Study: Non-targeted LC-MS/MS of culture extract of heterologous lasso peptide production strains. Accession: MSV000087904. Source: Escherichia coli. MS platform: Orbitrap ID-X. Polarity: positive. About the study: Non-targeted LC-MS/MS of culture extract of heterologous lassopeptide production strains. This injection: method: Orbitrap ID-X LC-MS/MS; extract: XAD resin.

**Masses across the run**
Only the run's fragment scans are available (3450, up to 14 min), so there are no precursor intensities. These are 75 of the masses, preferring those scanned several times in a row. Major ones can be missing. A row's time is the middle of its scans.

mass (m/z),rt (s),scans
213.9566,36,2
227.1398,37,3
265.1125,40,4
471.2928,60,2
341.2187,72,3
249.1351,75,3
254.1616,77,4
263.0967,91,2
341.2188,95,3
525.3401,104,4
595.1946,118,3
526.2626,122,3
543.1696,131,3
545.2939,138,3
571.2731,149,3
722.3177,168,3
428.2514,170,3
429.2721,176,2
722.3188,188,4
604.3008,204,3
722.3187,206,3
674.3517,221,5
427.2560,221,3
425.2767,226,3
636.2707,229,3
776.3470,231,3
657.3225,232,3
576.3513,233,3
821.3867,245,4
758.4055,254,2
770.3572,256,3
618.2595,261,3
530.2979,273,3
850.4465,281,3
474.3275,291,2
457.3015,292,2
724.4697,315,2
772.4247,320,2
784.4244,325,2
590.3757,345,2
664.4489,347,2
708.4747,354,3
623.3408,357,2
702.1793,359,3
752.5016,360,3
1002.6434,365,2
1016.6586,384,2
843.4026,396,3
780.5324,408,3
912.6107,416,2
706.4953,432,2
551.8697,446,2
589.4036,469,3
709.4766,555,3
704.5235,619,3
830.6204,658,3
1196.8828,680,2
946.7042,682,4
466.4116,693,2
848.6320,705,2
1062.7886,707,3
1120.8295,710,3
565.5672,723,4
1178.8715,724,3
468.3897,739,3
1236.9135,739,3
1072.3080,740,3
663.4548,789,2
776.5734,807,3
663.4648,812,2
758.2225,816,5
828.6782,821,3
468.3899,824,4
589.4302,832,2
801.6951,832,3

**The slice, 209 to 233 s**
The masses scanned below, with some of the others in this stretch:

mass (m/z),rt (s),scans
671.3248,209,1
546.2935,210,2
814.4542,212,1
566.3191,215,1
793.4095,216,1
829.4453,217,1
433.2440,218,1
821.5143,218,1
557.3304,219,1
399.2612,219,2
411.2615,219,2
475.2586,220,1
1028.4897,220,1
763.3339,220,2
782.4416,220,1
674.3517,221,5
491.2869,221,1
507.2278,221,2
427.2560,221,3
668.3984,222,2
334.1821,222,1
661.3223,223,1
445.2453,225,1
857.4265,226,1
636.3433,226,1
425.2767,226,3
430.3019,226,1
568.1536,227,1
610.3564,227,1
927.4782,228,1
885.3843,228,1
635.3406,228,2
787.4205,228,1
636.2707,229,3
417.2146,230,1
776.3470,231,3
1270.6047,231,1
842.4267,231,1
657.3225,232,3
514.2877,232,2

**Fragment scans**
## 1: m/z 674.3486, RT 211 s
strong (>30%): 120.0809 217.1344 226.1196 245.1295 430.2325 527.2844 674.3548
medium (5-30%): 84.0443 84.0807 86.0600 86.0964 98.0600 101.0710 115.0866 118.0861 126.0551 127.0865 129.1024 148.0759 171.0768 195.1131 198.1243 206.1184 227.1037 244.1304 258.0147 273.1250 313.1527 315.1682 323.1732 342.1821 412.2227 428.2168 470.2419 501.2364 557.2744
Likely CC(C)C(NC(=O)C(CO)NC(=O)C(CCC(N)=O)NC(=O)C1CCCN1C(=O)C1CCCN1C(=O)C(N)Cc1ccccc1)C(=O)O or a close isomer (C32H47N7O9, [M+H]+). Class: Polypeptides.
Annotated peaks:
  84.0443 C4H6NO+
  84.0807 C5H10N+
  86.0600 C4H8NO+
  86.0964 C5H12N+
  98.0600 C5H8NO+
  101.0710 C4H9N2O+
  115.0866 C5H11N2O+
  118.0861 C5H12NO2+
  120.0809 C8H10N+
  126.0551 C6H8NO2+
  127.0865 C6H11N2O+
  129.1024 C6H13N2O+
  148.0759 C9H10NO+
  171.0768 C7H11N2O3+
  195.1131 C10H15N2O2+
  198.1243 C9H16N3O2+
  206.1184 C12H16NO2+
  217.1344 C13H17N2O+
  226.1196 C10H16N3O3+
  245.1295 C14H17N2O2+
  342.1821 C19H24N3O3+
  412.2227 C23H30N3O4+
  674.3548 C32H48N7O9+ (precursor)

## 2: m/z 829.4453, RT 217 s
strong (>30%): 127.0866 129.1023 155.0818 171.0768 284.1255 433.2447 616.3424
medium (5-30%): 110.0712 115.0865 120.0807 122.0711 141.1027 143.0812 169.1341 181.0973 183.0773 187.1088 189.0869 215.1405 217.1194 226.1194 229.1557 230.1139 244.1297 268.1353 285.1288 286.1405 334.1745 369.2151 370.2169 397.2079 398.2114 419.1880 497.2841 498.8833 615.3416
Low-mass fragments fit 171.0768 C7H11N2O3+, 169.1341 C9H17N2O+, 155.0818 C7H11N2O2+, 143.0812 C6H11N2O2+, 141.1027 C7H13N2O+, 129.1023 C6H13N2O+, 127.0866 C6H11N2O+, 122.0711 C6H8N3+, 120.0807 C8H10N+, 115.0865 C5H11N2O+, 110.0712 C5H8N3+. Often a marker: 120.0807 (phenylalanine immonium); isomers are possible.

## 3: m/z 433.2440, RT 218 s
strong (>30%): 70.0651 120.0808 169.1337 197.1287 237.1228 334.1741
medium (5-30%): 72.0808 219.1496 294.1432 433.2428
Ion C20H34N4NaO5+, likely [M+Na]+ of C20H34N4O5; structure open. A better scan would help confirm this.
Annotated peaks:
  70.0651 C4H8N+
  72.0808 C4H10N+
  120.0808 C8H10N+
  169.1337 C9H17N2O+
  197.1287 C10H17N2O2+
  219.1496 C13H19N2O+
  237.1228 C12H17N2O3+
  294.1432 C12H21N3NaO4+
  334.1741 C15H25N3NaO4+ (C5H9NO lost)
  433.2428 C20H34N4NaO5+ (precursor)

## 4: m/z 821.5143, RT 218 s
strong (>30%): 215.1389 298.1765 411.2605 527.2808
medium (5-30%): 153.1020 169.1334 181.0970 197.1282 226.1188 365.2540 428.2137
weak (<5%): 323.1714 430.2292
Appears at about the same time as scan 3, and together they fit one molecule, C20H34N4O5, as [M+Na]+ there and [2M+H]+ here. That would make the ion C40H69N8O10+.
Annotated peaks:
  153.1020 C8H13N2O+
  169.1334 C9H17N2O+
  181.0970 C9H13N2O2+
  197.1282 C10H17N2O2+
  215.1389 C10H19N2O3+
  226.1188 C10H16N3O3+

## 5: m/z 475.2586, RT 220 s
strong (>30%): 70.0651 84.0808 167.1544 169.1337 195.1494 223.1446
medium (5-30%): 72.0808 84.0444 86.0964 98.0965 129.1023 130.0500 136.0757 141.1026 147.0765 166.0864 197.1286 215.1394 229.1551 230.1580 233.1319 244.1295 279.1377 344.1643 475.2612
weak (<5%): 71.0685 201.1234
Low-mass fragments fit 169.1337 C9H17N2O+, 167.1544 C10H19N2+, 147.0765 C5H11N2O3+, 141.1026 C7H13N2O+, 136.0757 C8H10NO+, 130.0500 C5H8NO3+, 129.1023 C6H13N2O+, 98.0965 C6H12N+, 86.0964 C5H12N+, 84.0808 C5H10N+, 84.0444 C4H6NO+, 72.0808 C4H10N+, 70.0651 C4H8N+. Often a marker: 86.0964 (leucine or isoleucine immonium), 84.0808 (lysine or pipecolate immonium), 70.0651 (proline immonium); isomers are possible. Formula candidates: C21H39N4O6S+ 0.10.

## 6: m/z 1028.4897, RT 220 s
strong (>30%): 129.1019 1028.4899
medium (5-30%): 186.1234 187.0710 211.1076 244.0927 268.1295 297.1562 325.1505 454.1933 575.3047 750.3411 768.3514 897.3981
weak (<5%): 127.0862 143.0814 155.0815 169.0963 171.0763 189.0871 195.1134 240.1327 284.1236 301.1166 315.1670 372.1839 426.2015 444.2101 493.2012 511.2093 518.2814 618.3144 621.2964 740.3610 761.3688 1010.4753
Mass differences fit H2O to 1010.4753. Low-mass fragments fit 171.0763 C7H11N2O3+, 155.0815 C7H11N2O2+, 143.0814 C6H11N2O2+.

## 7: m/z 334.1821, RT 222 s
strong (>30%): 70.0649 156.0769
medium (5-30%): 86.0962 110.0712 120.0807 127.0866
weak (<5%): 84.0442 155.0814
Low-mass fragments fit 127.0866 C6H11N2O+, 120.0807 C8H10N+, 110.0712 C5H8N3+, 86.0962 C5H12N+, 70.0649 C4H8N+. Often a marker: 110.0712 (histidine immonium), 70.0649 (proline immonium); isomers are possible.

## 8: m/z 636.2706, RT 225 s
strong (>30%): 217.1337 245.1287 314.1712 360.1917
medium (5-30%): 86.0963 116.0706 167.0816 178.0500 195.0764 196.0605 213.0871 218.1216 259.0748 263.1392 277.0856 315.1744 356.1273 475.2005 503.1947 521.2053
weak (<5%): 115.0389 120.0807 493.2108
Ion C29H42N5O9S+, likely [M+H]+ of C29H41N5O9S; structure open. Class: Polypeptides.
Annotated peaks:
  86.0963 C5H12N+
  115.0389 C5H7O3+
  116.0706 C5H10NO2+
  120.0807 C8H10N+
  167.0816 C8H11N2O2+
  178.0500 C9H8NO3+
  195.0764 C9H11N2O3+
  196.0605 C9H10NO4+
  213.0871 C9H13N2O4+
  217.1337 C13H17N2O+
  218.1216 C10H20NO2S+
  245.1287 C14H17N2O2+
  263.1392 C14H19N2O3+
  314.1712 C14H24N3O5+
  356.1273 C15H22N3O5S+
  493.2108 C23H33N4O6S+

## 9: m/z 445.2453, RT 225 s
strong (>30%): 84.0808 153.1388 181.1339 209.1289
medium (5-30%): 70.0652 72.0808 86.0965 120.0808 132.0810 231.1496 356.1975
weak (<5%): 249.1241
Ion C23H33N4O5+, likely [M+H]+ of C23H32N4O5; structure open.
Annotated peaks:
  70.0652 C4H8N+
  72.0808 C4H10N+
  84.0808 C5H10N+
  86.0965 C5H12N+
  120.0808 C8H10N+
  132.0810 C9H10N+
  153.1388 C9H17N2+
  181.1339 C10H17N2O+
  209.1289 C11H17N2O2+
  231.1496 C14H19N2O+
  249.1241 C13H17N2O3+
  356.1975 C20H26N3O3+ (C3H7NO2 lost)

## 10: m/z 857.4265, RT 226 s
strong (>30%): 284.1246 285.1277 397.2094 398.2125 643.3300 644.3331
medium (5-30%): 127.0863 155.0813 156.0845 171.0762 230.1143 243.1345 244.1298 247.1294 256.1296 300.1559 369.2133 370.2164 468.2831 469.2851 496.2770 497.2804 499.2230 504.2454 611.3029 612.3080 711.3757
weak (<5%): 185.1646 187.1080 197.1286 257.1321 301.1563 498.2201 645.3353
Ion C37H61N8O15+, likely [M+H]+ of C37H60N8O15; structure open. A better scan would help confirm this.
Annotated peaks:
  127.0863 C6H11N2O+
  155.0813 C7H11N2O2+
  171.0762 C7H11N2O3+
  185.1646 C10H21N2O+
  187.1080 C8H15N2O3+
  197.1286 C10H17N2O2+
  370.2164 C26H28NO+
  468.2831 C22H38N5O6+
  612.3080 C24H46N5O13+
  644.3331 C25H50N5O14+
  711.3757 C29H55N6O14+

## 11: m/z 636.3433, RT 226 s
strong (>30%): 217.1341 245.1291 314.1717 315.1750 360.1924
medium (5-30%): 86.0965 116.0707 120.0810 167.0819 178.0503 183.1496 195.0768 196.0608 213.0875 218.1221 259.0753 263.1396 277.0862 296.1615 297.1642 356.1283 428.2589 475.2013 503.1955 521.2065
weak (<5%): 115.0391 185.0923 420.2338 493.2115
Ion C30H47N6O9+, likely [M+H]+ of C30H46N6O9; structure open. The selected precursor is its M+1 isotope peak.

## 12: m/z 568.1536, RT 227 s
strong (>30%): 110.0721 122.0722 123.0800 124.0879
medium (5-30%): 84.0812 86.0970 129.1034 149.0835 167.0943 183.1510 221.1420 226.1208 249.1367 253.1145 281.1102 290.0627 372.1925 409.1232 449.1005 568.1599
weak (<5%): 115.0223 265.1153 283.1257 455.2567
Low-mass fragments fit 86.0970 C5H12N+, 84.0812 C5H10N+. Often a marker: 86.0970 (leucine or isoleucine immonium); isomers are possible. Formula candidates: C20H31N3O14P+ 0.14.

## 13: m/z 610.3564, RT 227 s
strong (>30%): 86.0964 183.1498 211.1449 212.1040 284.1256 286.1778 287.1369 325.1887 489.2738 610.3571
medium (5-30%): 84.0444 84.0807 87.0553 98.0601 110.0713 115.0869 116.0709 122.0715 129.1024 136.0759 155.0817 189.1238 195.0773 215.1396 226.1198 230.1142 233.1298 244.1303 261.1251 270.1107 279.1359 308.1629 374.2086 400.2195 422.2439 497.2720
Ion C28H48N7O8+, likely [M+H]+ of C28H47N7O8; structure open.
Annotated peaks:
  84.0444 C4H6NO+
  84.0807 C5H10N+
  86.0964 C5H12N+
  87.0553 C3H7N2O+
  98.0601 C5H8NO+
  110.0713 C5H8N3+
  115.0869 C5H11N2O+
  116.0709 C5H10NO2+
  122.0715 C6H8N3+
  129.1024 C6H13N2O+
  136.0759 C8H10NO+
  155.0817 C7H11N2O2+
  183.1498 C10H19N2O+
  189.1238 C8H17N2O3+
  195.0773 C9H11N2O3+
  211.1449 C11H19N2O2+
  212.1040 C9H14N3O3+
  215.1396 C10H19N2O3+
  261.1251 C17H15N3+•
  270.1107 C12H12N7O+
  279.1359 C15H15N6+
  284.1256 C13H14N7O+
  286.1778 C14H20N7+
  308.1629 C16H18N7+
  374.2086 C20H28N3O4+
  400.2195 C17H30N5O6+
  422.2439 C25H32N3O3+
  497.2720 C22H37N6O7+
  610.3571 C28H48N7O8+ (precursor)

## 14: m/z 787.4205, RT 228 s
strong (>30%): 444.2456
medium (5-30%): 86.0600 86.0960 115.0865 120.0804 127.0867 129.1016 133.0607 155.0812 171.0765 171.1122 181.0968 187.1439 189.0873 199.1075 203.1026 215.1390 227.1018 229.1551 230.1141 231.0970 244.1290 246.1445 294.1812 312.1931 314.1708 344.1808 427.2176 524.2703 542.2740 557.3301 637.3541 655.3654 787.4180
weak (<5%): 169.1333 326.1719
Ion C34H59N8O13+, likely [M+H]+ of C34H58N8O13; structure open.
Annotated peaks:
  86.0600 C4H8NO+
  86.0960 C5H12N+
  115.0865 C5H11N2O+
  120.0804 C8H10N+
  127.0867 C6H11N2O+
  129.1016 C6H13N2O+
  133.0607 C4H9N2O3+
  155.0812 C7H11N2O2+
  169.1333 C9H17N2O+
  171.0765 C7H11N2O3+
  171.1122 C8H15N2O2+
  181.0968 C9H13N2O2+
  187.1439 C9H19N2O2+
  189.0873 C7H13N2O4+
  199.1075 C9H15N2O3+
  203.1026 C8H15N2O4+
  215.1390 C10H19N2O3+
  229.1551 C11H21N2O3+
  231.0970 C9H15N2O5+
  244.1290 C10H18N3O4+
  246.1445 C10H20N3O4+
  294.1812 C15H24N3O3+
  314.1708 C14H24N3O5+
  344.1808 C15H26N3O6+
  787.4180 C34H59N8O13+ (precursor)

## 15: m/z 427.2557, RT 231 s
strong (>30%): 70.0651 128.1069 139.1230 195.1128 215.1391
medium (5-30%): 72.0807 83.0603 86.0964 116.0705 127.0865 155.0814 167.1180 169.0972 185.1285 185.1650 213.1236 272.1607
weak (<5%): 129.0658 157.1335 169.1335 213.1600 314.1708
Ion C20H35N4O6+, likely [M+H]+ of C20H34N4O6; structure open. Class: Polypeptides.
Annotated peaks:
  70.0651 C4H8N+
  72.0807 C4H10N+
  83.0603 C4H7N2+
  86.0964 C5H12N+
  116.0705 C5H10NO2+
  127.0865 C6H11N2O+
  128.1069 C7H14NO+
  129.0658 C5H9N2O2+
  139.1230 C8H15N2+
  155.0814 C7H11N2O2+
  157.1335 C8H17N2O+
  167.1180 C9H15N2O+
  169.0972 C8H13N2O2+
  169.1335 C9H17N2O+
  185.1285 C9H17N2O2+
  185.1650 C10H21N2O+
  195.1128 C10H15N2O2+
  213.1236 C10H17N2O3+
  213.1600 C11H21N2O2+
  215.1391 C10H19N2O3+
  272.1607 C12H22N3O4+
  314.1708 C14H24N3O5+
Ranked candidates for C20H34N4O6 [M+H]+:
  CC(=O)NC(CC(C)C)C(=O)NCC(=O)N1CCCC1C(=O)NC(C(=O)O)C(C)C (in silico): 0.12
  not listed: 0.88

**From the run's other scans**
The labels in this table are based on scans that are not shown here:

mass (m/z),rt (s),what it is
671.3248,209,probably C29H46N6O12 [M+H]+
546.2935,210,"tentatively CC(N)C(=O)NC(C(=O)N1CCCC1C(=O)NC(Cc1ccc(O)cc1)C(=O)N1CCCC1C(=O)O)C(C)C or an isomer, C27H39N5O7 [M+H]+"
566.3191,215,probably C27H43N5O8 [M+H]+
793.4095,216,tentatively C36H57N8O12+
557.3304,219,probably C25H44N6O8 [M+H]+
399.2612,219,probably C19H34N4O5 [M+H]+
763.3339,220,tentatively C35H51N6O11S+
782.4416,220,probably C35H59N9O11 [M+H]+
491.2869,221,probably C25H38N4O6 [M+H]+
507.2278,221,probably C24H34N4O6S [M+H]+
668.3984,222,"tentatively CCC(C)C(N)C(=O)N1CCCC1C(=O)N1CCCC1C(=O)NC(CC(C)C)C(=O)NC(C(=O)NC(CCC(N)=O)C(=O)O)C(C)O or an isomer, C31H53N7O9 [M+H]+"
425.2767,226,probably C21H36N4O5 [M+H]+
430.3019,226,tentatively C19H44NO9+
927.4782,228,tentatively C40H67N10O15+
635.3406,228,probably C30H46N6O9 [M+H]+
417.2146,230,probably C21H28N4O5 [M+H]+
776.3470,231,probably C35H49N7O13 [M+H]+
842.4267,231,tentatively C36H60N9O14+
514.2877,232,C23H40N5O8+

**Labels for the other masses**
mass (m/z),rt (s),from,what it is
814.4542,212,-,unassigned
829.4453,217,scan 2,unassigned
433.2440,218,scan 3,probably C20H34N4O5 [M+Na]+
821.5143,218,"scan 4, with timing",probably [2M+H]+ of the molecule that gives 433.2440 (C20H34N4O5)
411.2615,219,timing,probably [M+H]+ of the molecule that gives 433.2440 (C20H34N4O5)
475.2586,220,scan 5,unassigned
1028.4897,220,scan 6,unassigned
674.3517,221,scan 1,"likely CC(C)C(NC(=O)C(CO)NC(=O)C(CCC(N)=O)NC(=O)C1CCCN1C(=O)C1CCCN1C(=O)C(N)Cc1ccccc1)C(=O)O or an isomer, C32H47N7O9 [M+H]+"
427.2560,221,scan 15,probably C20H34N4O6 [M+H]+
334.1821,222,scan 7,unassigned
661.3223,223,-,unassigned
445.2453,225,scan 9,probably C23H32N4O5 [M+H]+
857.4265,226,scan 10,probably C37H60N8O15 [M+H]+
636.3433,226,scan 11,perhaps an isotope peak of C30H47N6O9+
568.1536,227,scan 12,unassigned
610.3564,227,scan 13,probably C28H47N7O8 [M+H]+
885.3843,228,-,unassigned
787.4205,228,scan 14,probably C34H58N8O13 [M+H]+
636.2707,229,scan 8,probably C29H41N5O9S [M+H]+
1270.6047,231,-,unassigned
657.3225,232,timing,probably [M+Na]+ of the molecule that gives 635.3406 (C30H46N6O9)

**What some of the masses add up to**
- At 218 s, 3 masses probably come from one molecule, C20H34N4O5: 433.2440 [M+Na]+, 411.2615 [M+H]+ and 821.5143 [2M+H]+.
- At 228 s, 2 masses probably come from one molecule, C30H46N6O9: 635.3406 [M+H]+ and 657.3225 [M+Na]+.